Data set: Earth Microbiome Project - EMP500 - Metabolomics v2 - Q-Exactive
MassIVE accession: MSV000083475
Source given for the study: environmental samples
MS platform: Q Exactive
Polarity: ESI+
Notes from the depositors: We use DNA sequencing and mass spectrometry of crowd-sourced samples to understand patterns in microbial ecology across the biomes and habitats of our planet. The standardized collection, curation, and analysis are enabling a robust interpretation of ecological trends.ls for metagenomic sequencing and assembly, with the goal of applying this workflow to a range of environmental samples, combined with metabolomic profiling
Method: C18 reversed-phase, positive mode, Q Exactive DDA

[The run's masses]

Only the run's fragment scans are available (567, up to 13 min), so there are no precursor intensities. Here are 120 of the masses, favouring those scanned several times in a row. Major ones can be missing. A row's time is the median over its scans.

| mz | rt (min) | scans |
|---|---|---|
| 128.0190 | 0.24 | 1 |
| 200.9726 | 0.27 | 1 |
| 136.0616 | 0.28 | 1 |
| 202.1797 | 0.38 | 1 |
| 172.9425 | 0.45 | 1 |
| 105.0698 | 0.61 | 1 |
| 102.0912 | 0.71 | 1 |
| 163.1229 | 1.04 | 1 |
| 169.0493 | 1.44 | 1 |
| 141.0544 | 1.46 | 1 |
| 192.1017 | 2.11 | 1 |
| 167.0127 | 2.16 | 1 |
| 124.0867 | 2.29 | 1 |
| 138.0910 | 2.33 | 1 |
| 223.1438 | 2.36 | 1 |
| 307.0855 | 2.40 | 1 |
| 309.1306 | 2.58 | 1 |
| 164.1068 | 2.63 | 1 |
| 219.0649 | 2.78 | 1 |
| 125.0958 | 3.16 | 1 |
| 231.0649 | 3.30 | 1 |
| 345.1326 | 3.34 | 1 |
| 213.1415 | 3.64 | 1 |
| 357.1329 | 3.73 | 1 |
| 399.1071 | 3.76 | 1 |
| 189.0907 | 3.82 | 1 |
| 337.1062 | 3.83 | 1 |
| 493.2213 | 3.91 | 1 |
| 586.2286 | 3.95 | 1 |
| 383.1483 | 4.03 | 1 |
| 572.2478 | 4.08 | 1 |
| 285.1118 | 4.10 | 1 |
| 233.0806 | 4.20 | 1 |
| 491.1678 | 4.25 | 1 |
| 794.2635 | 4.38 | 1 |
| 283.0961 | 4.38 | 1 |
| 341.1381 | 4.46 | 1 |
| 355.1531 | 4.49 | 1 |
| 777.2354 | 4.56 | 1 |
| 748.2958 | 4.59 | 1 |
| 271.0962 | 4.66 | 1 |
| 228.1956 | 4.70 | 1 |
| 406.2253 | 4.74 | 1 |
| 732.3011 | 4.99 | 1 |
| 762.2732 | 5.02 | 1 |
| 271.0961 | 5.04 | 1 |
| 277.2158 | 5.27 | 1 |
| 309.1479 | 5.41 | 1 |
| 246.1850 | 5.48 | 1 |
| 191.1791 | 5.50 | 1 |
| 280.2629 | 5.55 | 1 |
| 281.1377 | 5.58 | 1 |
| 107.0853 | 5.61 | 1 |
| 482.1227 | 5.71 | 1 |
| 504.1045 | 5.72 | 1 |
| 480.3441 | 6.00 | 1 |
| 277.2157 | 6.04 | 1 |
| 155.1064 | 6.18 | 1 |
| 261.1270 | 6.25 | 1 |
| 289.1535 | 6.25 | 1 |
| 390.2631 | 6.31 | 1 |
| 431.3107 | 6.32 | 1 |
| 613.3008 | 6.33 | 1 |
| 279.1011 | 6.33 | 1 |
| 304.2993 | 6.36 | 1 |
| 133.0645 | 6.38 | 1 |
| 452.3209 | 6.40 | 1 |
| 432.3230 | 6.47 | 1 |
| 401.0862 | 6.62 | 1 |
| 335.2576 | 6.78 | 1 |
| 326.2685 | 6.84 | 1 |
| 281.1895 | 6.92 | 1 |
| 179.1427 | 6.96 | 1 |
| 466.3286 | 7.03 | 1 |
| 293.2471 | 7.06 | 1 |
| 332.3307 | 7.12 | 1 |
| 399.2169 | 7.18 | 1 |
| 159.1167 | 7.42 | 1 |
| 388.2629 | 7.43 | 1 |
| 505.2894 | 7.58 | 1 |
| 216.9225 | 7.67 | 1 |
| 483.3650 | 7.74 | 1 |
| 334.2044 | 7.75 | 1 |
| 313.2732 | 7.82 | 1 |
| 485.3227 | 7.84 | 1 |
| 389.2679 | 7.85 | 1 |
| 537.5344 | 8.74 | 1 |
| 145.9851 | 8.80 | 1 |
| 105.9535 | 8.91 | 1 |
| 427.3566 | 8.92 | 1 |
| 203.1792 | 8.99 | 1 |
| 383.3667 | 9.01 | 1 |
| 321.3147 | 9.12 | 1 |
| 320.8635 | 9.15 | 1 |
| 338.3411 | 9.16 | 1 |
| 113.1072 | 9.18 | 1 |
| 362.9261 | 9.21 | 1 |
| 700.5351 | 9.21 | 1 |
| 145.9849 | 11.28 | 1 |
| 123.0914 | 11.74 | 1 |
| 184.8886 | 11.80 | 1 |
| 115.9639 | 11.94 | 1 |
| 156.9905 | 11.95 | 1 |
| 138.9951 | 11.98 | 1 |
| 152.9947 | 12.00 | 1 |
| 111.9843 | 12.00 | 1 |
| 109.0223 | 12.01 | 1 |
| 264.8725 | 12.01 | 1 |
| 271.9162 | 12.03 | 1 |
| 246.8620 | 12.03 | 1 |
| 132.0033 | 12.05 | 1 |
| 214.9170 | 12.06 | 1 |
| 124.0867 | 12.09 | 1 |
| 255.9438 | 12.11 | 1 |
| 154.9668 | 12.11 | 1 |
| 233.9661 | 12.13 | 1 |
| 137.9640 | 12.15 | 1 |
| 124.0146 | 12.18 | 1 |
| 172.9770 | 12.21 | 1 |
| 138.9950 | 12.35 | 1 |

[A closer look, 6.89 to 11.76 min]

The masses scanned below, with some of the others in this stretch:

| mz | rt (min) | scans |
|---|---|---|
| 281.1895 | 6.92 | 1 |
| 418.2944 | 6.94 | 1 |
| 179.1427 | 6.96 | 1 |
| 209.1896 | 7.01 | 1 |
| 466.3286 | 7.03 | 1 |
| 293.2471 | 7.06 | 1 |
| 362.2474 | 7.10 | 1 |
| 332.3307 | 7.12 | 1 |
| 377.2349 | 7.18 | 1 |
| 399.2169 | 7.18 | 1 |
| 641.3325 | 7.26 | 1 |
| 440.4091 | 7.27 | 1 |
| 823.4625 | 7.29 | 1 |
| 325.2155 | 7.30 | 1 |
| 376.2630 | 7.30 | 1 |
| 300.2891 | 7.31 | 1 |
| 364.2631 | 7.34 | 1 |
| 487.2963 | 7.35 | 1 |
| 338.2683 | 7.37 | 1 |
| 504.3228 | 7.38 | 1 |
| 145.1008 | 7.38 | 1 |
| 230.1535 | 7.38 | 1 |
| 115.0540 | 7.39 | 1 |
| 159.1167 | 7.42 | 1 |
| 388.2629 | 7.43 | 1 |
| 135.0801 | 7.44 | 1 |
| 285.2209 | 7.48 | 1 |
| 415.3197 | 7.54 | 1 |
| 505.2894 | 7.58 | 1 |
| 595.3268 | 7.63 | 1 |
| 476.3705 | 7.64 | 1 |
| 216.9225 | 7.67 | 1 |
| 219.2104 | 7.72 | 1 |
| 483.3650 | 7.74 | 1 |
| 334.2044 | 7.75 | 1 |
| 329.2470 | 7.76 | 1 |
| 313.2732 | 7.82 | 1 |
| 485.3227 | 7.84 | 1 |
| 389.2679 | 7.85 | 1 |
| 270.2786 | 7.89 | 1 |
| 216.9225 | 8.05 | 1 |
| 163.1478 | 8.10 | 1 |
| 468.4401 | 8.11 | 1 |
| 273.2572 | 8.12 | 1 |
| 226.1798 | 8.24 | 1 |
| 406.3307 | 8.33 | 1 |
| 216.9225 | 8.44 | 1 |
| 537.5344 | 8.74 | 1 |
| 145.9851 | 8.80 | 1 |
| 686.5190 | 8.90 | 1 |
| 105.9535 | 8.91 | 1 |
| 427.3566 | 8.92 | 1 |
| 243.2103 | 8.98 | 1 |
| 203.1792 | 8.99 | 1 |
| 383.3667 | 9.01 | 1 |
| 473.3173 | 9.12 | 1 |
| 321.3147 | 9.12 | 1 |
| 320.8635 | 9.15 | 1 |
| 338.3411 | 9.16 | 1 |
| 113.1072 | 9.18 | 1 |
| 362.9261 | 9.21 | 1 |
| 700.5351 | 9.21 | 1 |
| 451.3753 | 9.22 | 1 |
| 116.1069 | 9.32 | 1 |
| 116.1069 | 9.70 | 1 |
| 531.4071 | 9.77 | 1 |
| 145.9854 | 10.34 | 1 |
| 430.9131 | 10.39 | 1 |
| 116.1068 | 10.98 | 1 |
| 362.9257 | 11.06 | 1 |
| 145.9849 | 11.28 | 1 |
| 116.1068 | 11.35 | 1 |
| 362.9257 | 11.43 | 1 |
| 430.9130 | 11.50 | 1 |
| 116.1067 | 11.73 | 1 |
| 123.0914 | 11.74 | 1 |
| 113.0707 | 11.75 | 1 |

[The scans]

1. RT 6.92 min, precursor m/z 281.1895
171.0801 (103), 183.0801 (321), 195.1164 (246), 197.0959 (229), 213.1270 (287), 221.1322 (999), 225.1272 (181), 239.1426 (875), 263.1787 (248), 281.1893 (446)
Composition C20H25O+; not identified further. Confidence 1.00.
Peak assignments: 171.0801 C12H11O+; 183.0801 C13H11O+; 195.1164 C15H15+; 197.0959 C14H13O+; 213.1270 C15H17O+; 221.1322 C17H17+; 225.1272 C16H17O+; 239.1426 C17H19O+; 263.1787 C20H23+; 281.1893 precursor

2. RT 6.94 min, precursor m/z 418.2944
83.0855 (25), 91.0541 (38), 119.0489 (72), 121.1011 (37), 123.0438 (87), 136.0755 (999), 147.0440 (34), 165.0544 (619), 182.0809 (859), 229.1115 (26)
C25H40NO4+; most likely C25H39NO4 as [M+H]+. No structure assigned. Confidence 0.98. Likely class: Carboxylic acids and derivatives.
Peak assignments: 119.0489 C8H7O+; 123.0438 C7H7O2+; 136.0755 C8H10NO+; 165.0544 C9H9O3+; 182.0809 C9H12NO3+

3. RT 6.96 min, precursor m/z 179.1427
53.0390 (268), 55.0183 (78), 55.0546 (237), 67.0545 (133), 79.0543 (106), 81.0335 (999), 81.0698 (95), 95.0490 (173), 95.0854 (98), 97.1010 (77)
Composition C12H19O+; not identified further. Confidence 0.99.
Peak assignments: 53.0390 C4H5+; 55.0183 C3H3O+; 55.0546 C4H7+; 67.0545 C5H7+; 79.0543 C6H7+; 81.0335 C5H5O+; 81.0698 C6H9+; 95.0490 C6H7O+; 95.0854 C7H11+; 97.1010 C7H13+

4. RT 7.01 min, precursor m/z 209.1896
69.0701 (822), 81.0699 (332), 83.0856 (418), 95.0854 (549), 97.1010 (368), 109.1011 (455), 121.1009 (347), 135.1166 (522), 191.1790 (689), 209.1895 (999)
Composition C14H25O+; not identified further. Confidence 1.00. Likely class: Fatty Acyls.
Peak assignments: 69.0701 C5H9+; 81.0699 C6H9+; 83.0856 C6H11+; 95.0854 C7H11+; 97.1010 C7H13+; 109.1011 C8H13+; 121.1009 C9H13+; 135.1166 C10H15+; 191.1790 C14H23+; 209.1895 precursor

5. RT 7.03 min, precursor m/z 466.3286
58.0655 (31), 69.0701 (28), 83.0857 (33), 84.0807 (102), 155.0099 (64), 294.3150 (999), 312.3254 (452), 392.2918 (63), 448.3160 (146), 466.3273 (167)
C23H49NO6P+; most likely C23H48NO6P as [M+H]+. No structure assigned. Confidence 0.96.
Peak assignments: 84.0807 C5H10N+; 155.0099 C3H8O5P+; 294.3150 C20H40N+; 312.3254 C20H42NO+; 392.2918 C20H43NO4P+; 466.3273 precursor

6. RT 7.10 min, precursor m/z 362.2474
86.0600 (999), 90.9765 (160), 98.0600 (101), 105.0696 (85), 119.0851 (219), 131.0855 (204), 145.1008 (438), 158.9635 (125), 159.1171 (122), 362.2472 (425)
C25H32NO+ fits the precursor's mass; [M+H]+ of C25H31NO. Structure not assigned.
Peak assignments: 86.0600 C4H8NO+; 98.0600 C5H8NO+; 105.0696 C8H9+; 119.0851 C9H11+; 131.0855 C10H11+; 145.1008 C11H13+; 159.1171 C12H15+; 362.2472 precursor

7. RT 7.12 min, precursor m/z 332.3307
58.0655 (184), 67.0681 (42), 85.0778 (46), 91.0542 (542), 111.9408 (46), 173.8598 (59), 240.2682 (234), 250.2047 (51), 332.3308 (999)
Benzyl-dimethyl-tetradecylammonium, CCCCCCCCCCCCCC[N+](C)(C)Cc1ccccc1 or a close isomer (C23H42N, [M]+). Confidence 0.94. Likely class: Benzene and substituted derivatives.
Peak assignments: 58.0655 C3H8N+; 91.0542 C7H7+; 240.2682 C16H34N+; 332.3308 precursor

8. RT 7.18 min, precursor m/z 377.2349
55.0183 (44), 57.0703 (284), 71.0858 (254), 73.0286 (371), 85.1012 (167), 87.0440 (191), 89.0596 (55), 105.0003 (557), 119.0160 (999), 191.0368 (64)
C19H37O5S+; most likely C19H36O5S as [M+H]+. No structure assigned. Confidence 0.89. Likely class: Carboxylic acids and derivatives.
Peak assignments: 55.0183 C3H3O+; 57.0703 C4H9+; 71.0858 C5H11+; 73.0286 C3H5O2+; 85.1012 C6H13+; 87.0440 C4H7O2+; 105.0003 C3H5O2S+; 119.0160 C4H7O2S+; 191.0368 C7H11O4S+

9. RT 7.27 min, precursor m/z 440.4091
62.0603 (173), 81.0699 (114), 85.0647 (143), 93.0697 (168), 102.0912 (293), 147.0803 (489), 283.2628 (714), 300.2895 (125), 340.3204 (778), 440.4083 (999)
C27H54NO3+; most likely C27H53NO3 as [M+H]+. No structure assigned. Confidence 0.93.
Peak assignments: 62.0603 C2H8NO+; 81.0699 C6H9+; 85.0647 C5H9O+; 93.0697 C7H9+; 102.0912 C5H12NO+; 147.0803 C10H11O+; 283.2628 C18H35O2+; 300.2895 C18H38NO2+; 340.3204 C21H42NO2+; 440.4083 precursor
Chance of each structure for C27H53NO3 [M+H]+: CCCCCCCCCCCCCCCC(=O)OCCN1C(C)(C)CC(O)CC1(C)C (in silico) (0.20); other (0.80)

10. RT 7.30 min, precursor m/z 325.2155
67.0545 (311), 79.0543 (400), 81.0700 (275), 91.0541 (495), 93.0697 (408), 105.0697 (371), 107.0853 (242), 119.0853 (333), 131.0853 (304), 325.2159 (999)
Composition C22H29O2+; not identified further. Confidence 0.98.
Peak assignments: 67.0545 C5H7+; 79.0543 C6H7+; 81.0700 C6H9+; 91.0541 C7H7+; 93.0697 C7H9+; 105.0697 C8H9+; 107.0853 C8H11+; 119.0853 C9H11+; 131.0853 C10H11+; 325.2159 precursor

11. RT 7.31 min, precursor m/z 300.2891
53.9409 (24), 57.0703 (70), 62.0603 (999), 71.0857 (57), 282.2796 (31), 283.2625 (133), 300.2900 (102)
C18H37NO2, seen as [M+H]+. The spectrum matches Palmitoylethanolamide, CCCCCCCCCCCCCCCC(=O)NCCO (MSI level 2). Lipid shorthand: NAE 16:0. Chain, branch and double-bond positions are not determined.
Peak assignments: 57.0703 C4H9+; 62.0603 C2H8NO+; 71.0857 C5H11+; 282.2796 C18H36NO+; 283.2625 C18H35O2+; 300.2900 precursor

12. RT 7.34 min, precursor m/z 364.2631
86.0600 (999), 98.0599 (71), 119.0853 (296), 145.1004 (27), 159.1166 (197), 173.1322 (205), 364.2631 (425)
Composition C25H34NO+; not identified further. Confidence 0.96.
Peak assignments: 86.0600 C4H8NO+; 98.0599 C5H8NO+; 119.0853 C9H11+; 159.1166 C12H15+; 173.1322 C13H17+; 364.2631 precursor

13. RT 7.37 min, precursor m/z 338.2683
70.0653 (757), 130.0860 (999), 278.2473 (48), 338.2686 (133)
Composition C20H36NO3+; not identified further. Confidence 1.00. Likely class: Carboxylic acids and derivatives.
Peak assignments: 70.0653 C4H8N+; 130.0860 C6H12NO2+; 278.2473 C18H32NO+; 338.2686 precursor

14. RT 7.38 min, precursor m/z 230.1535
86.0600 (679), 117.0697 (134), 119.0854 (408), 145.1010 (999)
Composition C15H20NO+; not identified further. Confidence 0.99.
Peak assignments: 86.0600 C4H8NO+; 117.0697 C9H9+; 119.0854 C9H11+; 145.1010 C11H13+

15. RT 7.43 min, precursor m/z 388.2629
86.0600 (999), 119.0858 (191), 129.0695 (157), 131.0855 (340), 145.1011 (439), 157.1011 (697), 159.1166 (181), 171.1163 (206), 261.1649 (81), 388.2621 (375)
Composition C27H34NO+; not identified further. Confidence 0.96.
Peak assignments: 86.0600 C4H8NO+; 119.0858 C9H11+; 129.0695 C10H9+; 131.0855 C10H11+; 145.1011 C11H13+; 157.1011 C12H13+; 159.1166 C12H15+; 171.1163 C13H15+; 388.2621 precursor

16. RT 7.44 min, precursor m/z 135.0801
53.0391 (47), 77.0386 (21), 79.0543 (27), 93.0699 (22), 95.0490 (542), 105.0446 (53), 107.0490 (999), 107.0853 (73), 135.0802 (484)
Composition C9H11O+; not identified further. Confidence 1.00. Likely class: Phenol ethers.
Peak assignments: 53.0391 C4H5+; 95.0490 C6H7O+; 107.0490 C7H7O+; 107.0853 C8H11+; 135.0802 precursor

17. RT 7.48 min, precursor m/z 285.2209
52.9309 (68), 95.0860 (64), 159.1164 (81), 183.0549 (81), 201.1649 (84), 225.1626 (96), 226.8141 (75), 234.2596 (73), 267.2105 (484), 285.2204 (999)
Composition C20H29O+; not identified further. Confidence 0.98.
Peak assignments: 95.0860 C7H11+; 159.1164 C12H15+; 225.1626 C17H21+; 267.2105 C20H27+; 285.2204 precursor
Chance of each structure: Dimethandrolone, CC1CC2(C)C(O)CCC2C2C(C)CC3=CC(=O)CCC3C12 as [M+H-H2O]+ (0.12); CC1C=C(C=C2C(=O)C3(C)CCC2C3(C)C)C=CC1(C)C as [M+H]+ (0.05); other (0.83)

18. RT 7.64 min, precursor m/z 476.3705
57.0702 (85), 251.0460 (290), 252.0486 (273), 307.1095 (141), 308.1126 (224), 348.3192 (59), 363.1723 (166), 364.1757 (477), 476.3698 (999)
Composition C27H51NNaO4+; not identified further. Another ion of the same compound would help confirm this.

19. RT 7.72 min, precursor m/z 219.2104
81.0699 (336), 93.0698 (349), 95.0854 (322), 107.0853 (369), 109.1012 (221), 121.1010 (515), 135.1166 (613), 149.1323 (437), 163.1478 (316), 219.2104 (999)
Composition C16H27+; not identified further. Confidence 1.00.
Peak assignments: 81.0699 C6H9+; 93.0698 C7H9+; 95.0854 C7H11+; 107.0853 C8H11+; 109.1012 C8H13+; 121.1010 C9H13+; 135.1166 C10H15+; 149.1323 C11H17+; 163.1478 C12H19+; 219.2104 precursor

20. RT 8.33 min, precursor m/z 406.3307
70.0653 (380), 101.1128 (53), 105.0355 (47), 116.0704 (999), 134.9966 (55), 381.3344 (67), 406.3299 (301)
C25H44NO3+; most likely C25H43NO3 as [M+H]+. No structure assigned. Confidence 0.70.
Peak assignments: 70.0653 C4H8N+; 116.0704 C5H10NO2+; 406.3299 precursor

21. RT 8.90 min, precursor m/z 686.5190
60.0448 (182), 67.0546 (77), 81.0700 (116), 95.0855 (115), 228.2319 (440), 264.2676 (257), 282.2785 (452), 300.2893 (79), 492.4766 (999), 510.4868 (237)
Ion formula probably C38H72NO9+. Confidence 0.55.
Peak assignments: 67.0546 C5H7+; 81.0700 C6H9+; 95.0855 C7H11+; 228.2319 C14H30NO+; 264.2676 C18H34N+; 282.2785 C18H36NO+; 300.2893 C18H38NO2+; 492.4766 C32H62NO2+; 510.4868 C32H64NO3+

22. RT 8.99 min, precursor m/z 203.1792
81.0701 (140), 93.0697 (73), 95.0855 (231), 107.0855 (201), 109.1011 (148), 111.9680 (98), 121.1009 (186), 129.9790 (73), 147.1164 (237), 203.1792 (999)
Composition C15H23+; not identified further. Confidence 1.00.
Peak assignments: 81.0701 C6H9+; 93.0697 C7H9+; 95.0855 C7H11+; 107.0855 C8H11+; 109.1011 C8H13+; 121.1009 C9H13+; 147.1164 C11H15+; 203.1792 precursor

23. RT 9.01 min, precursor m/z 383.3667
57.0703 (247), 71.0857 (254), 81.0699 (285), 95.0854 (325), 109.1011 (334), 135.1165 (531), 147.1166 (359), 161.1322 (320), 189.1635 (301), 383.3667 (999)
Composition C28H47+; not identified further. Confidence 1.00. Likely class: Steroids and steroid derivatives.
Peak assignments: 57.0703 C4H9+; 71.0857 C5H11+; 81.0699 C6H9+; 95.0854 C7H11+; 109.1011 C8H13+; 135.1165 C10H15+; 147.1166 C11H15+; 161.1322 C12H17+; 189.1635 C14H21+; 383.3667 precursor
Chance of each structure: Campesterol, CC(C)C(C)CCC(C)C1CCC2C3CC=C4CC(O)CCC4(C)C3CCC12C as [M+H-H2O]+ (0.26); 6alpha-hydroxycampestanol, CC(C)C(C)CCC(C)C1CCC2C3CC(O)C4CC(O)CCC4(C)C3CCC12C as [M+H-2H2O]+ (0.04); other (0.70)

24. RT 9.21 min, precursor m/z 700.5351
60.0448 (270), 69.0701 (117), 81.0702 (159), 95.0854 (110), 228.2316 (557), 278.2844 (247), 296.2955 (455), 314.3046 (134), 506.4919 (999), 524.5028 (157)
Ion formula probably C39H74NO9+. Confidence 0.65.
Peak assignments: 69.0701 C5H9+; 81.0702 C6H9+; 95.0854 C7H11+; 228.2316 C14H30NO+; 278.2844 C19H36N+; 314.3046 C19H40NO2+; 506.4919 C33H64NO2+; 524.5028 C33H66NO3+

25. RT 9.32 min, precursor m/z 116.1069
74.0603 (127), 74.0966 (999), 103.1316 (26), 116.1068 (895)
Composition C6H14NO+; not identified further. Confidence 0.99. Likely class: Carboxylic acids and derivatives.
Peak assignments: 74.0603 C3H8NO+; 74.0966 C4H12N+; 116.1068 precursor

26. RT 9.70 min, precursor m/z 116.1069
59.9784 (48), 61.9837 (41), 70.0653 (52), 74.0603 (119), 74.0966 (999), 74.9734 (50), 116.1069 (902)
Composition C6H14NO+; not identified further. Confidence 1.00.
Peak assignments: 70.0653 C4H8N+; 74.0603 C3H8NO+; 74.0966 C4H12N+; 116.1069 precursor

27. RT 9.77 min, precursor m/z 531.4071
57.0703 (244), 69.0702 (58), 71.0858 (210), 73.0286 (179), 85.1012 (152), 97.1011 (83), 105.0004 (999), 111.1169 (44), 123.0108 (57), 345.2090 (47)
C30H58O5S, [M+H]+: CCCCCCCCCCCCOC(=O)CCSCCC(=O)OCCCCCCC(O)CCCCC or an isomer (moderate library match). Chain, branch and double-bond positions are not determined.
Peak assignments: 71.0858 C5H11+; 73.0286 C3H5O2+; 85.1012 C6H13+; 97.1011 C7H13+; 105.0004 C3H5O2S+; 111.1169 C8H15+; 123.0108 C3H7O3S+; 345.2090 C18H33O4S+

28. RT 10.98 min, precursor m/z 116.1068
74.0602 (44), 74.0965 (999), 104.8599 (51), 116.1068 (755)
Composition C6H14NO+; not identified further. Confidence 1.00. Likely class: Carboxylic acids and derivatives.
Peak assignments: 74.0602 C3H8NO+; 74.0965 C4H12N+; 116.1068 precursor

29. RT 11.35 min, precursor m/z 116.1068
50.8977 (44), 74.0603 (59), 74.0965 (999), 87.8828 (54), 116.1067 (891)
Composition C6H14NO+; not identified further. Confidence 1.00. Likely class: Carboxylic acids and derivatives.
Peak assignments: 74.0603 C3H8NO+; 74.0965 C4H12N+; 116.1067 precursor

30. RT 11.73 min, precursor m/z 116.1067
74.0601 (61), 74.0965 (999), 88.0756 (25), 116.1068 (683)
Composition C6H14NO+; not identified further. Confidence 1.00. Likely class: Carboxylic acids and derivatives.
Peak assignments: 74.0601 C3H8NO+; 74.0965 C4H12N+; 116.1068 precursor

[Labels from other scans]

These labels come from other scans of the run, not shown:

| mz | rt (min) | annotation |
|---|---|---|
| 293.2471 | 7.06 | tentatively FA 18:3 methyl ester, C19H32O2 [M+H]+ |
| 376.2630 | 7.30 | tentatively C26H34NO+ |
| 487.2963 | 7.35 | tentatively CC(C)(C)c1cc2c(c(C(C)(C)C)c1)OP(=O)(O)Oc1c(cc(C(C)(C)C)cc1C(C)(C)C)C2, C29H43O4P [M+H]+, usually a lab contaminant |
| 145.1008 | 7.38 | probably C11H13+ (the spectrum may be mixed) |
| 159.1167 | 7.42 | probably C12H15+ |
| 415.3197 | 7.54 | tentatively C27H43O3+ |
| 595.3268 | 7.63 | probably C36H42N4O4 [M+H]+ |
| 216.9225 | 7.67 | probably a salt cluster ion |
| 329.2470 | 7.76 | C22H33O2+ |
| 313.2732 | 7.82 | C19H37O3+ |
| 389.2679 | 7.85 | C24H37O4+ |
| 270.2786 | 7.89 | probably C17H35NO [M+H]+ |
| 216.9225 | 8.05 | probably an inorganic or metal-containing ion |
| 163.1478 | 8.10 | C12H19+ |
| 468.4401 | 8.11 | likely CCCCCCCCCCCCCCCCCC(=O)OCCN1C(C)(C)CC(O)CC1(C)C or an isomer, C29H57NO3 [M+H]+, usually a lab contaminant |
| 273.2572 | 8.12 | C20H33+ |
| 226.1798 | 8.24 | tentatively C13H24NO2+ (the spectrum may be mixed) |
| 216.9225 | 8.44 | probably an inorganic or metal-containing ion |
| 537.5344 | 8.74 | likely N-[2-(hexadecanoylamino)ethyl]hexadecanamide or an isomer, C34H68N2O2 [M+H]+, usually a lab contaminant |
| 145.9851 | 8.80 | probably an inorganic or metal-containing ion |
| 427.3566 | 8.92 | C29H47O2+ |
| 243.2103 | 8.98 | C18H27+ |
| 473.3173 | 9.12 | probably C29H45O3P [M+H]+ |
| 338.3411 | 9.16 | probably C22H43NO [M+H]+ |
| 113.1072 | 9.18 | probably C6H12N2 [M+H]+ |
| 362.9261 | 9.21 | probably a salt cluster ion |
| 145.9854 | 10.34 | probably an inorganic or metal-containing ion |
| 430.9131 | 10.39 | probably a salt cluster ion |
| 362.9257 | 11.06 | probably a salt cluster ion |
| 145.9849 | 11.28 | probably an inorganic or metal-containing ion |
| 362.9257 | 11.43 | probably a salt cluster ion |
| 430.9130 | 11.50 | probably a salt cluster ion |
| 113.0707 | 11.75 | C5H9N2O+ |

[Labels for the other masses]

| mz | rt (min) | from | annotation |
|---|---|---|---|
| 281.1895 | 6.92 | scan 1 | C20H25O+ |
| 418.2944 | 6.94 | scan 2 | probably C25H39NO4 [M+H]+ |
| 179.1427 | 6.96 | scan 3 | C12H19O+ |
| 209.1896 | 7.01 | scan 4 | C14H25O+ |
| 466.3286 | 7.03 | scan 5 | probably C23H48NO6P [M+H]+ |
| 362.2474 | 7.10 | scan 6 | probably C25H31NO [M+H]+ |
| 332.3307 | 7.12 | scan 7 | Benzyl-dimethyl-tetradecylammonium or an isomer, C23H42N [M]+, usually a lab contaminant |
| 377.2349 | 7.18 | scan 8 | probably C19H36O5S [M+H]+ |
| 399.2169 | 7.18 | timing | probably [M+Na]+ of the molecule that gives 377.2349 (C19H36O5S) |
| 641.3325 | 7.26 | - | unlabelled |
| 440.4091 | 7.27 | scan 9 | probably C27H53NO3 [M+H]+ |
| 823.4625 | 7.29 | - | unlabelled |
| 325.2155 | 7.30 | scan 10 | C22H29O2+ |
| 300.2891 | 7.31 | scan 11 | putatively Palmitoylethanolamide or an isomer, C18H37NO2 [M+H]+ |
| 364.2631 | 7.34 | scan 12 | C25H34NO+ |
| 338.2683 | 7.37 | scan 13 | C20H36NO3+ |
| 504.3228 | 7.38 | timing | probably [M+NH4]+ of the molecule that gives 487.2963 (C29H43O4P), usually a lab contaminant |
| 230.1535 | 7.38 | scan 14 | C15H20NO+ |
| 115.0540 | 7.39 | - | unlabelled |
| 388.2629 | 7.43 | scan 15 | C27H34NO+ |
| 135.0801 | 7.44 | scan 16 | C9H11O+ |
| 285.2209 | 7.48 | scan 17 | C20H29O+ |
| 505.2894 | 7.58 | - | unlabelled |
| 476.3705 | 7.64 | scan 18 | probably C27H51NNaO4+ |
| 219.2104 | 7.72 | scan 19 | C16H27+ |
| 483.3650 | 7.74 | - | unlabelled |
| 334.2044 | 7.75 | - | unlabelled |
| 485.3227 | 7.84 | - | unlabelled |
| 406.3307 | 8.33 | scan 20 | probably C25H43NO3 [M+H]+ |
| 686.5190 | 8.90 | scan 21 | tentatively C38H72NO9+ |
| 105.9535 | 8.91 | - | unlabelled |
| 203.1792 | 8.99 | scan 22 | C15H23+ |
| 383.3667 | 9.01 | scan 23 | C28H47+ |
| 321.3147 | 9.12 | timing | probably [M+H-NH3]+ of the molecule that gives 338.3411 (C22H43NO) |
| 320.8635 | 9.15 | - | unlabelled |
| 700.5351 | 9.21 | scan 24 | tentatively C39H74NO9+ |
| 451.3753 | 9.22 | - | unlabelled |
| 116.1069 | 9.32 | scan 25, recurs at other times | C6H14NO+ (perhaps background, or a peak's tail) |
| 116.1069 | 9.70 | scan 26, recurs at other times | C6H14NO+ (perhaps background, or a peak's tail) |
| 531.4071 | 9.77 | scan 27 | tentatively CCCCCCCCCCCCOC(=O)CCSCCC(=O)OCCCCCCC(O)CCCCC or an isomer, C30H58O5S [M+H]+, usually a lab contaminant |
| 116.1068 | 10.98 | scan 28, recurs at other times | C6H14NO+ (perhaps background, or a peak's tail) |
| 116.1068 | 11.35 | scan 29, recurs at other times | C6H14NO+ (perhaps background, or a peak's tail) |
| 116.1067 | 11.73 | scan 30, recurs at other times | C6H14NO+ (perhaps background, or a peak's tail) |
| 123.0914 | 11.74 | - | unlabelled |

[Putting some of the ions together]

- At 7.18 min, 2 masses probably come from one molecule, C19H36O5S: 377.2349 [M+H]+ and 399.2169 [M+Na]+.
- At 7.35 min, 2 masses probably come from one molecule, tentatively CC(C)(C)c1cc2c(c(C(C)(C)C)c1)OP(=O)(O)Oc1c(cc(C(C)(C)C)cc1C(C)(C)C)C2 (C29H43O4P), usually a lab contaminant: 487.2963 [M+H]+ and 504.3228 [M+NH4]+.
- At 9.16 min, 2 masses probably come from one molecule, C22H43NO: 338.3411 [M+H]+ and 321.3147 [M+H-NH3]+.